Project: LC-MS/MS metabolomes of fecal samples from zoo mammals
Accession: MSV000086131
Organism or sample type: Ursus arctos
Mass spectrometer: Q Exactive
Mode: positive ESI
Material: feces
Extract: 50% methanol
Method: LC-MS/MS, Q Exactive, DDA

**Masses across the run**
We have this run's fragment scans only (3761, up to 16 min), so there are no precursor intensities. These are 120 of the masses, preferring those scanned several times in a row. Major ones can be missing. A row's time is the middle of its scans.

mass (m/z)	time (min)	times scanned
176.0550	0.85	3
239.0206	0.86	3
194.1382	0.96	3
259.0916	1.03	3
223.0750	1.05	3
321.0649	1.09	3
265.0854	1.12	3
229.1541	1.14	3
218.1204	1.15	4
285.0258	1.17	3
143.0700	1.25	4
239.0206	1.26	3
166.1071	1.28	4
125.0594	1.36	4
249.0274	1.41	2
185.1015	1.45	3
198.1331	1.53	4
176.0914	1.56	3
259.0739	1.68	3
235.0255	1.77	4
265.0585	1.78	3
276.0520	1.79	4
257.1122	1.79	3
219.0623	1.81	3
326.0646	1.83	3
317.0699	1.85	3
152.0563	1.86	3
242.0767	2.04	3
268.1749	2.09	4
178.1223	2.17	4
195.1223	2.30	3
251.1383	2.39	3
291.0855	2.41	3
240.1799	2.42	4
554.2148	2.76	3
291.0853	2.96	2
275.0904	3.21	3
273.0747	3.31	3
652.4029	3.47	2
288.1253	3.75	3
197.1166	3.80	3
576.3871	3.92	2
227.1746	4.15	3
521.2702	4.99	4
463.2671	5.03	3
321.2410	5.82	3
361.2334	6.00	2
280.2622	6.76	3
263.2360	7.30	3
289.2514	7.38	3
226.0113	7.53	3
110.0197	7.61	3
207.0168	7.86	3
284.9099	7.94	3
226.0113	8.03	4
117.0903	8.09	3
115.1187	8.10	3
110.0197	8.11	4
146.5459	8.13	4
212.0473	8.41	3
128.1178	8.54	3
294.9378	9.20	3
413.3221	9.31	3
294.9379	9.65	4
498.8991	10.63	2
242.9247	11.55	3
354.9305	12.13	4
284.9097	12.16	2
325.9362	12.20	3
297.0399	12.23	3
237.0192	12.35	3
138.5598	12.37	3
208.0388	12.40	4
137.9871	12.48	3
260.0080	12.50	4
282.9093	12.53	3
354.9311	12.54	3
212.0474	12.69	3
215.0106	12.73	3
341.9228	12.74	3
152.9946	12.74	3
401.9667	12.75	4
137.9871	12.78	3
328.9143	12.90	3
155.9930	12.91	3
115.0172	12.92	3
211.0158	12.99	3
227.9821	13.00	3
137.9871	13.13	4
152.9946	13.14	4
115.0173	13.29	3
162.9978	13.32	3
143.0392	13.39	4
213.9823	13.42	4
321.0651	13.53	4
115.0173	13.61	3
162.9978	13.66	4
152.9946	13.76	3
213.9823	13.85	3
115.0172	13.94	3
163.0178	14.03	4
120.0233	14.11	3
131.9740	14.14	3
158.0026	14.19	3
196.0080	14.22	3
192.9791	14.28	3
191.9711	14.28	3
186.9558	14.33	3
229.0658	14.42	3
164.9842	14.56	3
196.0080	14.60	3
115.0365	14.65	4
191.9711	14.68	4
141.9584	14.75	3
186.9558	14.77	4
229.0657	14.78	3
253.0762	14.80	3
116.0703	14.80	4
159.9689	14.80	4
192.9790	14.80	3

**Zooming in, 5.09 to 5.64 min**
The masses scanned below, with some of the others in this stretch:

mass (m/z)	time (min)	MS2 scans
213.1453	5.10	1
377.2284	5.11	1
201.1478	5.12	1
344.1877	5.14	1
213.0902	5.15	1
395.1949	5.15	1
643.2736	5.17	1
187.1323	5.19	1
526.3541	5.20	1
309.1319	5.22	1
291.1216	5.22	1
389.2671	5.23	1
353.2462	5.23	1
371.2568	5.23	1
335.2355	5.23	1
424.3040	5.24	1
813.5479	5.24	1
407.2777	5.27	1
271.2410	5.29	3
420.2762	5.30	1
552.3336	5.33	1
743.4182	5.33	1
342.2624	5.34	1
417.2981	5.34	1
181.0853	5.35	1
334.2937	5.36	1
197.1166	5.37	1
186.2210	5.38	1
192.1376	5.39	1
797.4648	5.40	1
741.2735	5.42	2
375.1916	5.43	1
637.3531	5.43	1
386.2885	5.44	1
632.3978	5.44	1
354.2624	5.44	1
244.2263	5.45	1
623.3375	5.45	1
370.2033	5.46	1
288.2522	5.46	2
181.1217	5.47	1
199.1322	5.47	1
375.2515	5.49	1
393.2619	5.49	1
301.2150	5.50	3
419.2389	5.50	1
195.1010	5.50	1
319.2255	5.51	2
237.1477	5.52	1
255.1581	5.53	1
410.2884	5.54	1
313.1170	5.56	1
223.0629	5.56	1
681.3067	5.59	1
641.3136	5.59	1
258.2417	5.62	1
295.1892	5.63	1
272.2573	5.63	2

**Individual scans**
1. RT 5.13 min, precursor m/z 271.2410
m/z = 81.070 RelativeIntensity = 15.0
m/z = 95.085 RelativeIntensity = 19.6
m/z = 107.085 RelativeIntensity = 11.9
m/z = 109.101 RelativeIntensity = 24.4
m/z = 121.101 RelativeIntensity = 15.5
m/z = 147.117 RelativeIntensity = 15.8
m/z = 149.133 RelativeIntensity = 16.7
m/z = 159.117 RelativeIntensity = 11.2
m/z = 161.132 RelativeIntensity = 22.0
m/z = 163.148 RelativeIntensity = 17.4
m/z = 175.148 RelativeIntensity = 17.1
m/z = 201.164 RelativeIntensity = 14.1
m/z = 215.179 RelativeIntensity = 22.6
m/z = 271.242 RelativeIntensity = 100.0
Composition C20H31+; not identified further. Confidence 1.00.
Assigned peaks:
81.070 = C6H9+
95.085 = C7H11+
107.085 = C8H11+
109.101 = C8H13+
121.101 = C9H13+
147.117 = C11H15+
149.133 = C11H17+
159.117 = C12H15+
161.132 = C12H17+
163.148 = C12H19+
175.148 = C13H19+ (loss of C7H12)
201.164 = C15H21+ (loss of C5H10)
215.179 = C16H23+ (loss of C4H8)
271.242 = C20H31+ (precursor)

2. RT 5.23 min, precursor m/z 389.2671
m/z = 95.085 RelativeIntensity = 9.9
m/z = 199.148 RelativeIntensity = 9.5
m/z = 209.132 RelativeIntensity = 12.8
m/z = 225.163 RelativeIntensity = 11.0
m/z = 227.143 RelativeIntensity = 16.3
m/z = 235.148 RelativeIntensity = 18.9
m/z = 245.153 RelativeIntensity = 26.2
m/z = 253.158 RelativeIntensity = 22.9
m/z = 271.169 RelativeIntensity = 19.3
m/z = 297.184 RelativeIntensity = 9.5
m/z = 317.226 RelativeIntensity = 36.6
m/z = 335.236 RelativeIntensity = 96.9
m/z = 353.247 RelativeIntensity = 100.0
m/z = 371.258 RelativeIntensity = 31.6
Composition C24H37O4+; not identified further. Confidence 1.00. Likely class: Steroids and steroid derivatives.
Assigned peaks:
95.085 = C7H11+
199.148 = C15H19+
209.132 = C16H17+
225.163 = C17H21+
227.143 = C16H19O+
245.153 = C16H21O2+
271.169 = C18H23O2+
317.226 = C24H29+
335.236 = C24H31O+ (loss of 3 H2O)
353.247 = C24H33O2+ (loss of 2 H2O)
371.258 = C24H35O3+ (loss of H2O)

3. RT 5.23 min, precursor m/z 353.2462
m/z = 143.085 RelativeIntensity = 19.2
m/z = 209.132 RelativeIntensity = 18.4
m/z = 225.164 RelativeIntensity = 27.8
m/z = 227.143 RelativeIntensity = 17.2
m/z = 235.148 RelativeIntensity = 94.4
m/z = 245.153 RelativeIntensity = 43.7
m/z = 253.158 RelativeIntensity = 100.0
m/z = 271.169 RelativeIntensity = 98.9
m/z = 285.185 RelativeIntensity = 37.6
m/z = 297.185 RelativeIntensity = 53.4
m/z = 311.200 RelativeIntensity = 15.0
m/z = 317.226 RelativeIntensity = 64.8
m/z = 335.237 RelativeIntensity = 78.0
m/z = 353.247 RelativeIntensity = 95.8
Composition C24H33O2+; not identified further. Confidence 0.99. Likely class: Steroids and steroid derivatives.
Assigned peaks:
143.085 = C11H11+
209.132 = C16H17+
225.164 = C17H21+
227.143 = C16H19O+
235.148 = C18H19+
245.153 = C16H21O2+
253.158 = C18H21O+
271.169 = C18H23O2+ (loss of C6H10)
285.185 = C19H25O2+ (loss of C5H8)
297.185 = C20H25O2+ (loss of C4H8)
311.200 = C21H27O2+ (loss of C3H6)
317.226 = C24H29+ (loss of 2 H2O)
335.237 = C24H31O+ (loss of H2O)
353.247 = C24H33O2+ (precursor)

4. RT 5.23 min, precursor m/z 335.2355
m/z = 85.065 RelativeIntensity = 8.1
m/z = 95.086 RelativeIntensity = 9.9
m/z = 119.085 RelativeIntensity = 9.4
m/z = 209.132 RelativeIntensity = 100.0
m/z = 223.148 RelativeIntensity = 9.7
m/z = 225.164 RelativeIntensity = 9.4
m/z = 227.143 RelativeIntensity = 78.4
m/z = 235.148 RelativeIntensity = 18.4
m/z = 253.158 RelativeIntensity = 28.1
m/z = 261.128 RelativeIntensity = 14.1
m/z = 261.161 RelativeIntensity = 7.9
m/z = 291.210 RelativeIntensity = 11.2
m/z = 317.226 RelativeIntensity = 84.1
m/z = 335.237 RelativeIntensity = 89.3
Best ion formula, uncertain: C24H31O+. May be an in-source fragment. Confidence 0.85.
Assigned peaks:
85.065 = C5H9O+
95.086 = C7H11+
119.085 = C9H11+
209.132 = C16H17+
223.148 = C17H19+
225.164 = C17H21+
227.143 = C16H19O+
235.148 = C18H19+
253.158 = C18H21O+ (loss of C6H10)
291.210 = C22H27+ (loss of C2H4O)
317.226 = C24H29+ (loss of H2O)
335.237 = C24H31O+ (precursor)

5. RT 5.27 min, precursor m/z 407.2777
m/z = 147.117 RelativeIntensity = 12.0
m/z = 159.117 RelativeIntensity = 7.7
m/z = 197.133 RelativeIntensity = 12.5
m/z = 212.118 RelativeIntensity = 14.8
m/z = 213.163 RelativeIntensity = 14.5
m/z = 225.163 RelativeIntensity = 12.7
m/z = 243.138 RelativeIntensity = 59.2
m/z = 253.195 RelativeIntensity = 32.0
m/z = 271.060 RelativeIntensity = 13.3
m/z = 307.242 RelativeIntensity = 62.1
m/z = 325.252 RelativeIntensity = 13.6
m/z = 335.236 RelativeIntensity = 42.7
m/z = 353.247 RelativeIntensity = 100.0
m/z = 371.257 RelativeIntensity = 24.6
Formula C24H38O5, ion [M+H]+. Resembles 3-alpha-7-beta-12-keto (C1(O)CC2CC(O)CCC2(C)C2CC(=O)C3(C)C(C(C)CCC(=O)O)CCC3C12) but not peak for peak; possibly an isomer. Belongs to Lipids and lipid-like molecules / Steroids and steroid derivatives.
Assigned peaks:
147.117 = C11H15+
159.117 = C12H15+
197.133 = C15H17+
213.163 = C16H21+
307.242 = C23H31+
325.252 = C23H33O+
335.236 = C24H31O+
353.247 = C24H33O2+ (loss of 3 H2O)
371.257 = C24H35O3+ (loss of 2 H2O)

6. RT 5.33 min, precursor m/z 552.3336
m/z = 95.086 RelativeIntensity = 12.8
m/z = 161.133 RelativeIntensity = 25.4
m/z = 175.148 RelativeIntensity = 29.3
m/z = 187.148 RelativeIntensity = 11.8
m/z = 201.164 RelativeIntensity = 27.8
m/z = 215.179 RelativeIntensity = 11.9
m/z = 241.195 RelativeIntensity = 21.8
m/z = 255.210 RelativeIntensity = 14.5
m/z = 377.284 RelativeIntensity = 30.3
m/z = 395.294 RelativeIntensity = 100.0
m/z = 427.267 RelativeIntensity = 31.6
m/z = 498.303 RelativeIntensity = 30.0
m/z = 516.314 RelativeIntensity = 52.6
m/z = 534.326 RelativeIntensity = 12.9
Best ion formula, uncertain: C30H50NO6S+. Confidence 0.87.
Assigned peaks:
95.086 = C7H11+
161.133 = C12H17+
175.148 = C13H19+
187.148 = C14H19+
201.164 = C15H21+
215.179 = C16H23+
241.195 = C18H25+
255.210 = C19H27+
377.284 = C27H37O+
395.294 = C27H39O2+
427.267 = C27H39O2S+
498.303 = C30H44NO3S+ (loss of 3 H2O)
516.314 = C30H46NO4S+ (loss of 2 H2O)
534.326 = C30H48NO5S+ (loss of H2O)

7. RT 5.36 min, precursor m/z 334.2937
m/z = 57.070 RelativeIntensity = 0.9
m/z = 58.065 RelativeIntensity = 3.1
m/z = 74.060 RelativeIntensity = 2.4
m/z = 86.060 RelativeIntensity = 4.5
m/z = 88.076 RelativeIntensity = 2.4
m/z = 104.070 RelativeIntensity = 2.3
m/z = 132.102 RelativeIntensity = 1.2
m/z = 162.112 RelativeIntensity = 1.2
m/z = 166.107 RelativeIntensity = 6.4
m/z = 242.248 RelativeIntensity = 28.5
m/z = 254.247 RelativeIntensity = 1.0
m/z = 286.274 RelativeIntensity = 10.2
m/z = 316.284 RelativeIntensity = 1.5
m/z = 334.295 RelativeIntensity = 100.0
Composition C18H40NO4+; not identified further. Confidence 0.99. Likely class: Organonitrogen compounds.
Assigned peaks:
58.065 = C3H8N+
74.060 = C3H8NO+
86.060 = C4H8NO+
88.076 = C4H10NO+
104.070 = C4H10NO2+
132.102 = C6H14NO2+
162.112 = C7H16NO3+
166.107 = C6H16NO4+
242.248 = C15H32NO+ (loss of C3H8O3)
286.274 = C17H36NO2+ (loss of CH4O2)
316.284 = C18H38NO3+ (loss of H2O)
334.295 = C18H40NO4+ (precursor)

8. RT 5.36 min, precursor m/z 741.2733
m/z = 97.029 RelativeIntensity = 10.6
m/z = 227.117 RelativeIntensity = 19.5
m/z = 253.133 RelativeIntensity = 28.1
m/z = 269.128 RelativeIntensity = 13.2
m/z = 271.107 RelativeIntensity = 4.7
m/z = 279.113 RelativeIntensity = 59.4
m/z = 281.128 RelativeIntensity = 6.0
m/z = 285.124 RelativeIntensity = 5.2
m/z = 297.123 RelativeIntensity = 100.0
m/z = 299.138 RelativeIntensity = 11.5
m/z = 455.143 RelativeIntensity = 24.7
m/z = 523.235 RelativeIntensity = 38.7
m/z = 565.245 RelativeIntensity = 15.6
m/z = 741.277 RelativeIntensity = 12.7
Mass differences fit C6H8O6 to 565.245. Low-mass fragments fit 97.029 C5H5O2+.

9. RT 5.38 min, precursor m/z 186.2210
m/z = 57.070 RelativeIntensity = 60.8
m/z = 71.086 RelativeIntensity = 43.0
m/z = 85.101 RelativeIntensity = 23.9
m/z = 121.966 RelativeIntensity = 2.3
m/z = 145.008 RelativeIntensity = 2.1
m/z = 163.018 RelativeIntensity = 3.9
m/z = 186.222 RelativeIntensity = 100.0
Composition C12H28N+; not identified further. Confidence 1.00. Likely class: Organonitrogen compounds.
Assigned peaks:
57.070 = C4H9+
71.086 = C5H11+
85.101 = C6H13+
186.222 = C12H28N+ (precursor)

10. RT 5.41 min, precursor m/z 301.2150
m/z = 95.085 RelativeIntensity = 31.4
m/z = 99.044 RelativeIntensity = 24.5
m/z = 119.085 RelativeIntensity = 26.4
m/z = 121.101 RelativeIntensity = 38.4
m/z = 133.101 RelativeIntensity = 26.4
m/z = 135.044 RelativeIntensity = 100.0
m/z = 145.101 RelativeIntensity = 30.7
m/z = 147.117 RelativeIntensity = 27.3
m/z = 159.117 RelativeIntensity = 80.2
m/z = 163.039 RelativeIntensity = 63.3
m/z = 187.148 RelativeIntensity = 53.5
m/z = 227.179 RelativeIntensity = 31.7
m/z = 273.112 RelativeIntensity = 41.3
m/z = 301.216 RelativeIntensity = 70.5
Composition C20H29O2+; not identified further. Confidence 0.99.
Assigned peaks:
95.085 = C7H11+
99.044 = C5H7O2+
119.085 = C9H11+
121.101 = C9H13+
133.101 = C10H13+
135.044 = C8H7O2+
145.101 = C11H13+
147.117 = C11H15+
159.117 = C12H15+
187.148 = C14H19+
227.179 = C17H23+ (loss of C3H6O2)
301.216 = C20H29O2+ (precursor)

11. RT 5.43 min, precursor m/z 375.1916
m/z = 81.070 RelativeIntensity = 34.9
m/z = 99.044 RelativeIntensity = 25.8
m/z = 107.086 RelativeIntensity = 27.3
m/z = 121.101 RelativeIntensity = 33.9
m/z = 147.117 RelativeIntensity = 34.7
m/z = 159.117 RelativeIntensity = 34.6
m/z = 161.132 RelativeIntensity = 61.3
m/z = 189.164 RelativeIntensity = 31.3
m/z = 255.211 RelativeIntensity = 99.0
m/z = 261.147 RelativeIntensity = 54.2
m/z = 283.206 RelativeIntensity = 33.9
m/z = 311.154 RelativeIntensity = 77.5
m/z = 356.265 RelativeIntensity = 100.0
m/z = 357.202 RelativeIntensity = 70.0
Low-mass fragments fit 161.132 C12H17+, 159.117 C12H15+, 147.117 C11H15+, 121.101 C9H13+, 107.086 C8H11+, 99.044 C5H7O2+, 81.070 C6H9+.

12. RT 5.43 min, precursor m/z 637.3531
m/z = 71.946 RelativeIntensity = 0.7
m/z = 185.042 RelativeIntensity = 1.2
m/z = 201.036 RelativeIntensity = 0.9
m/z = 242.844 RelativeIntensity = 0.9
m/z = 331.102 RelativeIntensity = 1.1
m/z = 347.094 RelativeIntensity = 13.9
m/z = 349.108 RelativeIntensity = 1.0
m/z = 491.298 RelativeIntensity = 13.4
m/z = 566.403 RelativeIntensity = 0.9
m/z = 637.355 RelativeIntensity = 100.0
Likely formula C32H54O11 ([M+Na]+, ion C32H54NaO11+). Confidence 0.85. Likely class: Prenol lipids. This ion alone may not settle the call.
Assigned peaks:
185.042 = C6H10NaO5+
201.036 = C6H10NaO6+
331.102 = C14H19O9+
347.094 = C12H20NaO10+
491.298 = C26H44NaO7+
637.355 = C32H54NaO11+ (precursor)

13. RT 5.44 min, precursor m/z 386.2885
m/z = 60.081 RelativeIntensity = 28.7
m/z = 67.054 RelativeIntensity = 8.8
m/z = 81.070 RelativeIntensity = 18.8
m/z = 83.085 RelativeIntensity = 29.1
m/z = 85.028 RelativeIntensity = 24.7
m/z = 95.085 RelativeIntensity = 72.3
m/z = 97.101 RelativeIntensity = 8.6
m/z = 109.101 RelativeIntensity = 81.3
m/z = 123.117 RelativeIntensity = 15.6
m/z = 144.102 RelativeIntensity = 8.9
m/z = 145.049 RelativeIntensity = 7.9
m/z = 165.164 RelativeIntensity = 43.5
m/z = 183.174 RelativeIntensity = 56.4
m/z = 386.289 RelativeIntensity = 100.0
Composition C21H40NO5+; not identified further. Confidence 1.00.
Assigned peaks:
60.081 = C3H10N+
67.054 = C5H7+
81.070 = C6H9+
83.085 = C6H11+
85.028 = C4H5O2+
95.085 = C7H11+
97.101 = C7H13+
109.101 = C8H13+
123.117 = C9H15+
144.102 = C7H14NO2+
145.049 = C6H9O4+
165.164 = C12H21+
183.174 = C12H23O+
386.289 = C21H40NO5+ (precursor)

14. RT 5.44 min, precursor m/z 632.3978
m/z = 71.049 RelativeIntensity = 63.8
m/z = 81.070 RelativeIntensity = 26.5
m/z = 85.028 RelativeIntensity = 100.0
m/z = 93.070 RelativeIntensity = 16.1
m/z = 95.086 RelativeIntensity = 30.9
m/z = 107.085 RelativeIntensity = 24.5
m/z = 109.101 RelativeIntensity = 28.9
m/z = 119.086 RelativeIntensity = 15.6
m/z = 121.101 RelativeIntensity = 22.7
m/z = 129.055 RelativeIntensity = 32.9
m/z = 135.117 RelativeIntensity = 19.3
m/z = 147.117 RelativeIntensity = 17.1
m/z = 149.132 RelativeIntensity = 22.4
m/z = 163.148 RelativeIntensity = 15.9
Appears at about the same time as scan 12, and the two masses fit one molecule, C32H54O11, as [M+Na]+ there and [M+NH4]+ here. That would make the ion C32H58NO11+.
Assigned peaks:
71.049 = C4H7O+
81.070 = C6H9+
85.028 = C4H5O2+
93.070 = C7H9+
95.086 = C7H11+
107.085 = C8H11+
109.101 = C8H13+
119.086 = C9H11+
121.101 = C9H13+
129.055 = C6H9O3+
135.117 = C10H15+
147.117 = C11H15+
149.132 = C11H17+
163.148 = C12H19+

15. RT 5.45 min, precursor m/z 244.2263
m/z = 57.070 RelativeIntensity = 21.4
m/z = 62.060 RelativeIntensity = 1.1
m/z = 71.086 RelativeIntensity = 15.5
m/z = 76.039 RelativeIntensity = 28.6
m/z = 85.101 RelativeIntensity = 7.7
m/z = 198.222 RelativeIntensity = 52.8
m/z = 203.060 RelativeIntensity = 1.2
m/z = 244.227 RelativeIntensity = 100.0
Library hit: C(CCCCCCCCCC)CNCC(=O)O; C14H29NO2; [M+H]+. The spectrum does not place double bonds or branches.
Assigned peaks:
57.070 = C4H9+
71.086 = C5H11+
76.039 = C2H6NO2+
85.101 = C6H13+
198.222 = C13H28N+ (loss of CH2O2)
244.227 = C14H30NO2+ (precursor)

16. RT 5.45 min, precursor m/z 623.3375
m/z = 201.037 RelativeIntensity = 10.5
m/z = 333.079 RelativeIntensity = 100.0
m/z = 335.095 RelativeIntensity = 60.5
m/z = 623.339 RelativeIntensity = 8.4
Best ion formula, uncertain: C31H52NaO11+. Confidence 0.82. Likely class: Prenol lipids.
Assigned peaks:
201.037 = C6H10NaO6+
333.079 = C11H18NaO10+
335.095 = C11H20NaO10+
623.339 = C31H52NaO11+ (precursor)

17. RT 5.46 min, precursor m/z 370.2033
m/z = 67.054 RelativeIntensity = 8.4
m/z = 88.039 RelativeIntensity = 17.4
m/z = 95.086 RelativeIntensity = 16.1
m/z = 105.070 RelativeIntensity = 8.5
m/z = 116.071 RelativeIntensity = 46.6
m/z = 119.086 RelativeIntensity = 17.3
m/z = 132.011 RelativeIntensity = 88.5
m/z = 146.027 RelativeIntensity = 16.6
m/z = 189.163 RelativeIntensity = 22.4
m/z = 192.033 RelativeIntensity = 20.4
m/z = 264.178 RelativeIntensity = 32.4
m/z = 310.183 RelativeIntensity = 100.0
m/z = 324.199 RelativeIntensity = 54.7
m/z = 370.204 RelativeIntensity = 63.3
Likely formula C19H31NO4S ([M+H]+, ion C19H32NO4S+). Confidence 0.86. Likely class: Carboxylic acids and derivatives.
Assigned peaks:
67.054 = C5H7+
88.039 = C3H6NO2+
95.086 = C7H11+
105.070 = C8H9+
116.071 = C5H10NO2+
119.086 = C9H11+
132.011 = C4H6NO2S+
146.027 = C5H8NO2S+
189.163 = C14H21+
192.033 = C6H10NO4S+
264.178 = C16H26NS+
310.183 = C17H28NO2S+ (loss of C2H4O2)
324.199 = C18H30NO2S+ (loss of CH2O2)
370.204 = C19H32NO4S+ (precursor)

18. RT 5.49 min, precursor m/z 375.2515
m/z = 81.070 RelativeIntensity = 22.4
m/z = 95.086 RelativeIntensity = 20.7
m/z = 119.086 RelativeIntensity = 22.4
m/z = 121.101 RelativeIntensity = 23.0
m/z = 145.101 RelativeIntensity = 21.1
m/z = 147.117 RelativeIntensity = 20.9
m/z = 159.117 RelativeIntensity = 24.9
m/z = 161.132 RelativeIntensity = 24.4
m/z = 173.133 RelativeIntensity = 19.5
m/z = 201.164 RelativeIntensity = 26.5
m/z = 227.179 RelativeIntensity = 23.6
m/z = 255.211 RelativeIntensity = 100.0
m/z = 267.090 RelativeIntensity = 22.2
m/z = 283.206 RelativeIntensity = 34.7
Composition C23H35O4+; not identified further. This ion alone may not settle the call. Confidence 0.93.
Assigned peaks:
81.070 = C6H9+
95.086 = C7H11+
119.086 = C9H11+
121.101 = C9H13+
145.101 = C11H13+
147.117 = C11H15+
159.117 = C12H15+
161.132 = C12H17+
173.133 = C13H17+
201.164 = C15H21+
227.179 = C17H23+
255.211 = C19H27+
283.206 = C20H27O+ (loss of C3H8O3)

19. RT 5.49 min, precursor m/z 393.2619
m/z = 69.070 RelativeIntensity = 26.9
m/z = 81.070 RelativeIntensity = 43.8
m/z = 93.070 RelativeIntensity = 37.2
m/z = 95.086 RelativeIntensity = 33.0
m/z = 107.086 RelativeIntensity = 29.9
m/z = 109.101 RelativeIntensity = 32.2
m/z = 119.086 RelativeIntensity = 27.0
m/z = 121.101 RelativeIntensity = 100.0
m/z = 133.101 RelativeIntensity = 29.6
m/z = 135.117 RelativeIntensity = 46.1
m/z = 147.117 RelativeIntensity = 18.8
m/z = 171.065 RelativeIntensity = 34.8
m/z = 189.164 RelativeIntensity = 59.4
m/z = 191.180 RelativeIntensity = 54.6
Composition C23H37O5+; not identified further. Confidence 0.98. Likely class: Prenol lipids.
Assigned peaks:
69.070 = C5H9+
81.070 = C6H9+
93.070 = C7H9+
95.086 = C7H11+
107.086 = C8H11+
109.101 = C8H13+
119.086 = C9H11+
121.101 = C9H13+
133.101 = C10H13+
135.117 = C10H15+
147.117 = C11H15+
171.065 = C8H11O4+
189.164 = C14H21+
191.180 = C14H23+

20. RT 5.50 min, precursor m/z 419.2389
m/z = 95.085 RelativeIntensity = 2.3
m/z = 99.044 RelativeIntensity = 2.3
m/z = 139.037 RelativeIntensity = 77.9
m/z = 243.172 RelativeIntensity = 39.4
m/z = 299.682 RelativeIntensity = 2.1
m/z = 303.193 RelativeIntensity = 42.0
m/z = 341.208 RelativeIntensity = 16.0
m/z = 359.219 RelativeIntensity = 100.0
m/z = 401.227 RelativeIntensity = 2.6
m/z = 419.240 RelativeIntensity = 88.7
Likely formula C22H36O6 ([M+Na]+, ion C22H36NaO6+). Confidence 0.95. Likely class: Prenol lipids.
Assigned peaks:
139.037 = C5H8NaO3+
243.172 = C15H24NaO+
303.193 = C17H28NaO3+
341.208 = C20H30NaO3+ (loss of C2H6O3)
359.219 = C20H32NaO4+ (loss of C2H4O2)
419.240 = C22H36NaO6+ (precursor)

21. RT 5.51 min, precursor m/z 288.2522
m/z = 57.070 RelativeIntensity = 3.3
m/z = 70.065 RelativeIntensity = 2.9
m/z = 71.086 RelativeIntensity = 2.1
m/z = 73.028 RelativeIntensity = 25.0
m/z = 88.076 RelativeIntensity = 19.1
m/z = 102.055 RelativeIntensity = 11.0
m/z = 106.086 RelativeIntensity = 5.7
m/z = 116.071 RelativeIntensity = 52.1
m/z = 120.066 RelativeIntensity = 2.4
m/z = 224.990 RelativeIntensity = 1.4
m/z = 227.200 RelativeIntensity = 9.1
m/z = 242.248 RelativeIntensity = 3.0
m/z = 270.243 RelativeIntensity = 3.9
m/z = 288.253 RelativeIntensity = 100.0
Likely formula C16H33NO3 ([M+H]+, ion C16H34NO3+). Confidence 0.86. Likely class: Carboxylic acids and derivatives.
Assigned peaks:
57.070 = C4H9+
70.065 = C4H8N+
71.086 = C5H11+
73.028 = C3H5O2+
88.076 = C4H10NO+
102.055 = C4H8NO2+
106.086 = C4H12NO2+
116.071 = C5H10NO2+
120.066 = C4H10NO3+
227.200 = C14H27O2+ (loss of C2H7NO)
242.248 = C15H32NO+ (loss of CH2O2)
270.243 = C16H32NO2+ (loss of H2O)
288.253 = C16H34NO3+ (precursor)

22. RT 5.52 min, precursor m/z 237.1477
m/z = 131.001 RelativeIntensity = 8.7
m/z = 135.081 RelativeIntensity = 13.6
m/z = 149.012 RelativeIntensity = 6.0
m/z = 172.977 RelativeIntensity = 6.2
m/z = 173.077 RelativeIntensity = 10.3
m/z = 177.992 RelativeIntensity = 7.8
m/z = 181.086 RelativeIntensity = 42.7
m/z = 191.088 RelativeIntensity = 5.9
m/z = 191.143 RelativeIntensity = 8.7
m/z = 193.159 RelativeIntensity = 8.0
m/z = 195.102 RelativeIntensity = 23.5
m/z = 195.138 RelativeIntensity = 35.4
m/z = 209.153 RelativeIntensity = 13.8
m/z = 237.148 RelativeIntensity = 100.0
Composition C14H21O3+; not identified further. Confidence 0.99.
Assigned peaks:
135.081 = C9H11O+
181.086 = C10H13O3+ (loss of C4H8)
191.143 = C13H19O+ (loss of CH2O2)
193.159 = C13H21O+ (loss of CO2)
195.102 = C11H15O3+ (loss of C3H6)
195.138 = C12H19O2+ (loss of C2H2O)
209.153 = C13H21O2+ (loss of CO)
237.148 = C14H21O3+ (precursor)

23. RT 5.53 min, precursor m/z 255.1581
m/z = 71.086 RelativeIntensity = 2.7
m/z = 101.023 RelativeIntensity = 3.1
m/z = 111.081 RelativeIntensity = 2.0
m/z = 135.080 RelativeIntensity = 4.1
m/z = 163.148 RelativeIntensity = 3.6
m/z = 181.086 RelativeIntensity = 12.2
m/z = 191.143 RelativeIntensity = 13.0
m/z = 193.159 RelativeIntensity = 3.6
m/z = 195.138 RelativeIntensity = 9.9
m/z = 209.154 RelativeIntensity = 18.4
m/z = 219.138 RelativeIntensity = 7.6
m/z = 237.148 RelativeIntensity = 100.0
Likely formula C14H22O4 ([M+H]+, ion C14H23O4+). Confidence 0.96.
Assigned peaks:
135.080 = C9H11O+
181.086 = C10H13O3+ (loss of C4H10O)
191.143 = C13H19O+ (loss of CH2O2 + H2O)
195.138 = C12H19O2+ (loss of C2H4O2)
209.154 = C13H21O2+ (loss of CH2O2)
219.138 = C14H19O2+ (loss of 2 H2O)
237.148 = C14H21O3+ (loss of H2O)

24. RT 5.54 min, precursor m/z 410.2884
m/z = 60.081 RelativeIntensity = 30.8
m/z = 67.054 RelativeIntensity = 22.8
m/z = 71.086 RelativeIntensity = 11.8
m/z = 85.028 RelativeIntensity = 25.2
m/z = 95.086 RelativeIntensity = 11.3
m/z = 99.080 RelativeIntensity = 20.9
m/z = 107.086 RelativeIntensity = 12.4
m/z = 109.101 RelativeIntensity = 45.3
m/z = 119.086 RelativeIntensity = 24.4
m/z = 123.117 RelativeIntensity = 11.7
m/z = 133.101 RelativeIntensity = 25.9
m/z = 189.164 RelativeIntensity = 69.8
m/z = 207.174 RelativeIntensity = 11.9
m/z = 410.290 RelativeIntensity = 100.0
Composition C23H40NO5+; not identified further. Confidence 0.98.
Assigned peaks:
60.081 = C3H10N+
67.054 = C5H7+
71.086 = C5H11+
85.028 = C4H5O2+
95.086 = C7H11+
99.080 = C6H11O+
107.086 = C8H11+
109.101 = C8H13+
119.086 = C9H11+
123.117 = C9H15+
133.101 = C10H13+
189.164 = C14H21+
207.174 = C14H23O+
410.290 = C23H40NO5+ (precursor)

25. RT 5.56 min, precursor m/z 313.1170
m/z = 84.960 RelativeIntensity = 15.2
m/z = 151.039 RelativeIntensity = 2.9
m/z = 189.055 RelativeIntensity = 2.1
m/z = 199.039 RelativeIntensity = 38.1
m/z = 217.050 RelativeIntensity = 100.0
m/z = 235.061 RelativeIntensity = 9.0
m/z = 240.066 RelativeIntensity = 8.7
C17H17N2O4+ fits the precursor's mass; [M+H]+ of C17H16N2O4. Structure not assigned.
Assigned peaks:
199.039 = C12H7O3+
217.050 = C12H9O4+ (loss of C5H8N2)
240.066 = C14H10NO3+ (loss of C3H7NO)

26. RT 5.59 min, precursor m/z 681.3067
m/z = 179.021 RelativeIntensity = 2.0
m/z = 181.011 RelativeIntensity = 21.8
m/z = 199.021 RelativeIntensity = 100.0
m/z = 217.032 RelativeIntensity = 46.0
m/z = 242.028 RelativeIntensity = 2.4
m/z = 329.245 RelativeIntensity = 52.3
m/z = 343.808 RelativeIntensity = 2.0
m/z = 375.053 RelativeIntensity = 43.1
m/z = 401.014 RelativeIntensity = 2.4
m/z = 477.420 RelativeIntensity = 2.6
Likely formula C32H50O14 ([M+Na]+, ion C32H50NaO14+). Confidence 0.96.
Assigned peaks:
181.011 = C6H6NaO5+
199.021 = C6H8NaO6+
217.032 = C6H10NaO7+
329.245 = C20H34NaO2+
375.053 = C12H16NaO12+

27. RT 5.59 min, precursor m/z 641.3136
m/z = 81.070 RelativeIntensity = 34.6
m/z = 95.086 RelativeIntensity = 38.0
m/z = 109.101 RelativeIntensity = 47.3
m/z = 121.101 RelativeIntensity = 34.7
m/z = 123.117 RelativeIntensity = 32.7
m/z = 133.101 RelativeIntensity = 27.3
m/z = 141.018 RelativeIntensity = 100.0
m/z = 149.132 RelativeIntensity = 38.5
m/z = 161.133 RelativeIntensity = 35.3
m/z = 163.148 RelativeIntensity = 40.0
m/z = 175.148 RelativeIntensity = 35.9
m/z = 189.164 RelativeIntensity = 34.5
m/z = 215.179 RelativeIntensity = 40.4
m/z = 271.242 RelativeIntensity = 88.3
Best ion formula, uncertain: C32H49O13+. Confidence 0.78.
Assigned peaks:
81.070 = C6H9+
95.086 = C7H11+
109.101 = C8H13+
121.101 = C9H13+
123.117 = C9H15+
133.101 = C10H13+
141.018 = C6H5O4+
149.132 = C11H17+
161.133 = C12H17+
163.148 = C12H19+
175.148 = C13H19+
189.164 = C14H21+
215.179 = C16H23+
271.242 = C20H31+

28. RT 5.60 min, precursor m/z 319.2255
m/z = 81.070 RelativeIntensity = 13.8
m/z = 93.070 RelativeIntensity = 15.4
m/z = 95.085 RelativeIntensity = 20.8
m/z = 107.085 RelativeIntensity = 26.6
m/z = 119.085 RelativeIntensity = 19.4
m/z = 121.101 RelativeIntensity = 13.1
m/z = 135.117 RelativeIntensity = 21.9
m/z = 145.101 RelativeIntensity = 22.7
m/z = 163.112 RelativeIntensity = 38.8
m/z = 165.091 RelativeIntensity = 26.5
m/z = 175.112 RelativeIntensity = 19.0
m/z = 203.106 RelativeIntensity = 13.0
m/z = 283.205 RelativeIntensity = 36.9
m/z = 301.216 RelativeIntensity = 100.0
Composition C20H31O3+; not identified further. Confidence 1.00.
Assigned peaks:
81.070 = C6H9+
93.070 = C7H9+
95.085 = C7H11+
107.085 = C8H11+
119.085 = C9H11+
121.101 = C9H13+
135.117 = C10H15+
145.101 = C11H13+
163.112 = C11H15O+
165.091 = C10H13O2+
175.112 = C12H15O+
203.106 = C13H15O2+
283.205 = C20H27O+ (loss of 2 H2O)
301.216 = C20H29O2+ (loss of H2O)

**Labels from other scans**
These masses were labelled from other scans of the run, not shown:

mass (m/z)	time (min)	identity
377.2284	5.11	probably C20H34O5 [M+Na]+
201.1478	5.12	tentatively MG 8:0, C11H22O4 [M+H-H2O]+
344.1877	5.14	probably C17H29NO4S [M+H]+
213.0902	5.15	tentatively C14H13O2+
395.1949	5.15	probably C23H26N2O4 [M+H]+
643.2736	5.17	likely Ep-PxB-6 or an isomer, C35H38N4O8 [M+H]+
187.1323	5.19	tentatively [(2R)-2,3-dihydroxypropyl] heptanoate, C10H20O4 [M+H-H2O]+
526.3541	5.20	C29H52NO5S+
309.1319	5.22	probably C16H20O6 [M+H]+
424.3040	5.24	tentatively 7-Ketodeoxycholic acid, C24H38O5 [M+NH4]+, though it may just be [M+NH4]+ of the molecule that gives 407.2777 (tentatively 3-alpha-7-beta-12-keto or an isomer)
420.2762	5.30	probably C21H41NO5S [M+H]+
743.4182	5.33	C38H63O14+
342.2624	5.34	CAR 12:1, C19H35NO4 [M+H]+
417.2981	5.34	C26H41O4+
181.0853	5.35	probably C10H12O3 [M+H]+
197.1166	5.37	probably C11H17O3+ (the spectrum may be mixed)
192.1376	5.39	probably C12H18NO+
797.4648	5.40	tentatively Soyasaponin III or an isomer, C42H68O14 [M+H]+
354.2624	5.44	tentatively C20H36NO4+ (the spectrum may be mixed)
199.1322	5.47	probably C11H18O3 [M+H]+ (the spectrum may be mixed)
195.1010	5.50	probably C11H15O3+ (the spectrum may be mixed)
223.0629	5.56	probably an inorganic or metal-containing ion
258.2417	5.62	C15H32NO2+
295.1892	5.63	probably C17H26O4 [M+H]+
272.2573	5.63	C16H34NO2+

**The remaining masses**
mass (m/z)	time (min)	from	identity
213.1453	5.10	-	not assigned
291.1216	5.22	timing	probably [M+H-H2O]+ of the molecule that gives 309.1319 (C16H20O6)
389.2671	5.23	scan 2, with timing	probably [M+H-H2O]+ of the molecule that gives 407.2777 (tentatively 3-alpha-7-beta-12-keto or an isomer)
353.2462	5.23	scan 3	C24H33O2+
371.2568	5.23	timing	probably [M+H-2H2O]+ of the molecule that gives 407.2777 (tentatively 3-alpha-7-beta-12-keto or an isomer)
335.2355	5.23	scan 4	tentatively C24H31O+
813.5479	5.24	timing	probably [2M+H]+ of the molecule that gives 407.2777 (tentatively 3-alpha-7-beta-12-keto or an isomer)
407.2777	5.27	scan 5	tentatively 3-alpha-7-beta-12-keto or an isomer, C24H38O5 [M+H]+
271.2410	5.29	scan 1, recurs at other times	C20H31+ (perhaps background, or a peak's tail)
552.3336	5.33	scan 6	tentatively C30H50NO6S+
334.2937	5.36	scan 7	C18H40NO4+
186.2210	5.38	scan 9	C12H28N+
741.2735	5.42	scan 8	not assigned
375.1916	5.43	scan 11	not assigned
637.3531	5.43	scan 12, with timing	probably [M+Na]+ of the molecule that gives 632.3978 (C32H54O11)
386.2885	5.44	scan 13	C21H40NO5+
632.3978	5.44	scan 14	probably C32H54O11 [M+NH4]+
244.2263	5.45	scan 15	putatively CCCCCCCCCCCCNCC(=O)O or an isomer, C14H29NO2 [M+H]+, usually a lab contaminant
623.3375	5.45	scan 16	tentatively C31H52NaO11+
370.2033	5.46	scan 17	probably C19H31NO4S [M+H]+
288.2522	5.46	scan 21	probably C16H33NO3 [M+H]+
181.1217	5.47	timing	probably [M+H-H2O]+ of the molecule that gives 199.1322 (C11H18O3)
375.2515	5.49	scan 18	probably C23H35O4+
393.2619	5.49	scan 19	C23H37O5+
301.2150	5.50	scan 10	C20H29O2+
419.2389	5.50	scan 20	probably C22H36O6 [M+Na]+
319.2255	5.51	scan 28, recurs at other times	C20H31O3+ (perhaps background, or a peak's tail)
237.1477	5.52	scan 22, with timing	probably [M+H-H2O]+ of the molecule that gives 255.1581 (C14H22O4)
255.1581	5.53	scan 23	probably C14H22O4 [M+H]+
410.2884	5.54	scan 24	C23H40NO5+
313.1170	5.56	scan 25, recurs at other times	probably C17H16N2O4 [M+H]+ (perhaps background, or a peak's tail)
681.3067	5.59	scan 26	probably C32H50O14 [M+Na]+
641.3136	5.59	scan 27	tentatively C32H49O13+

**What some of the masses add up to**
- At 5.22 min, 2 masses probably come from one molecule, C16H20O6: 309.1319 [M+H]+ and 291.1216 [M+H-H2O]+.
- At 5.27 min, 4 masses probably come from one molecule, tentatively 3-alpha-7-beta-12-keto or an isomer (C24H38O5): 407.2777 [M+H]+, 389.2671 [M+H-H2O]+, 371.2568 [M+H-2H2O]+ and 813.5479 [2M+H]+.
- At 5.44 min, 2 masses probably come from one molecule, C32H54O11: 632.3978 [M+NH4]+ and 637.3531 [M+Na]+.
- At 5.47 min, 2 masses probably come from one molecule, C11H18O3: 199.1322 [M+H]+ and 181.1217 [M+H-H2O]+.
- At 5.53 min, 2 masses probably come from one molecule, C14H22O4: 255.1581 [M+H]+ and 237.1477 [M+H-H2O]+.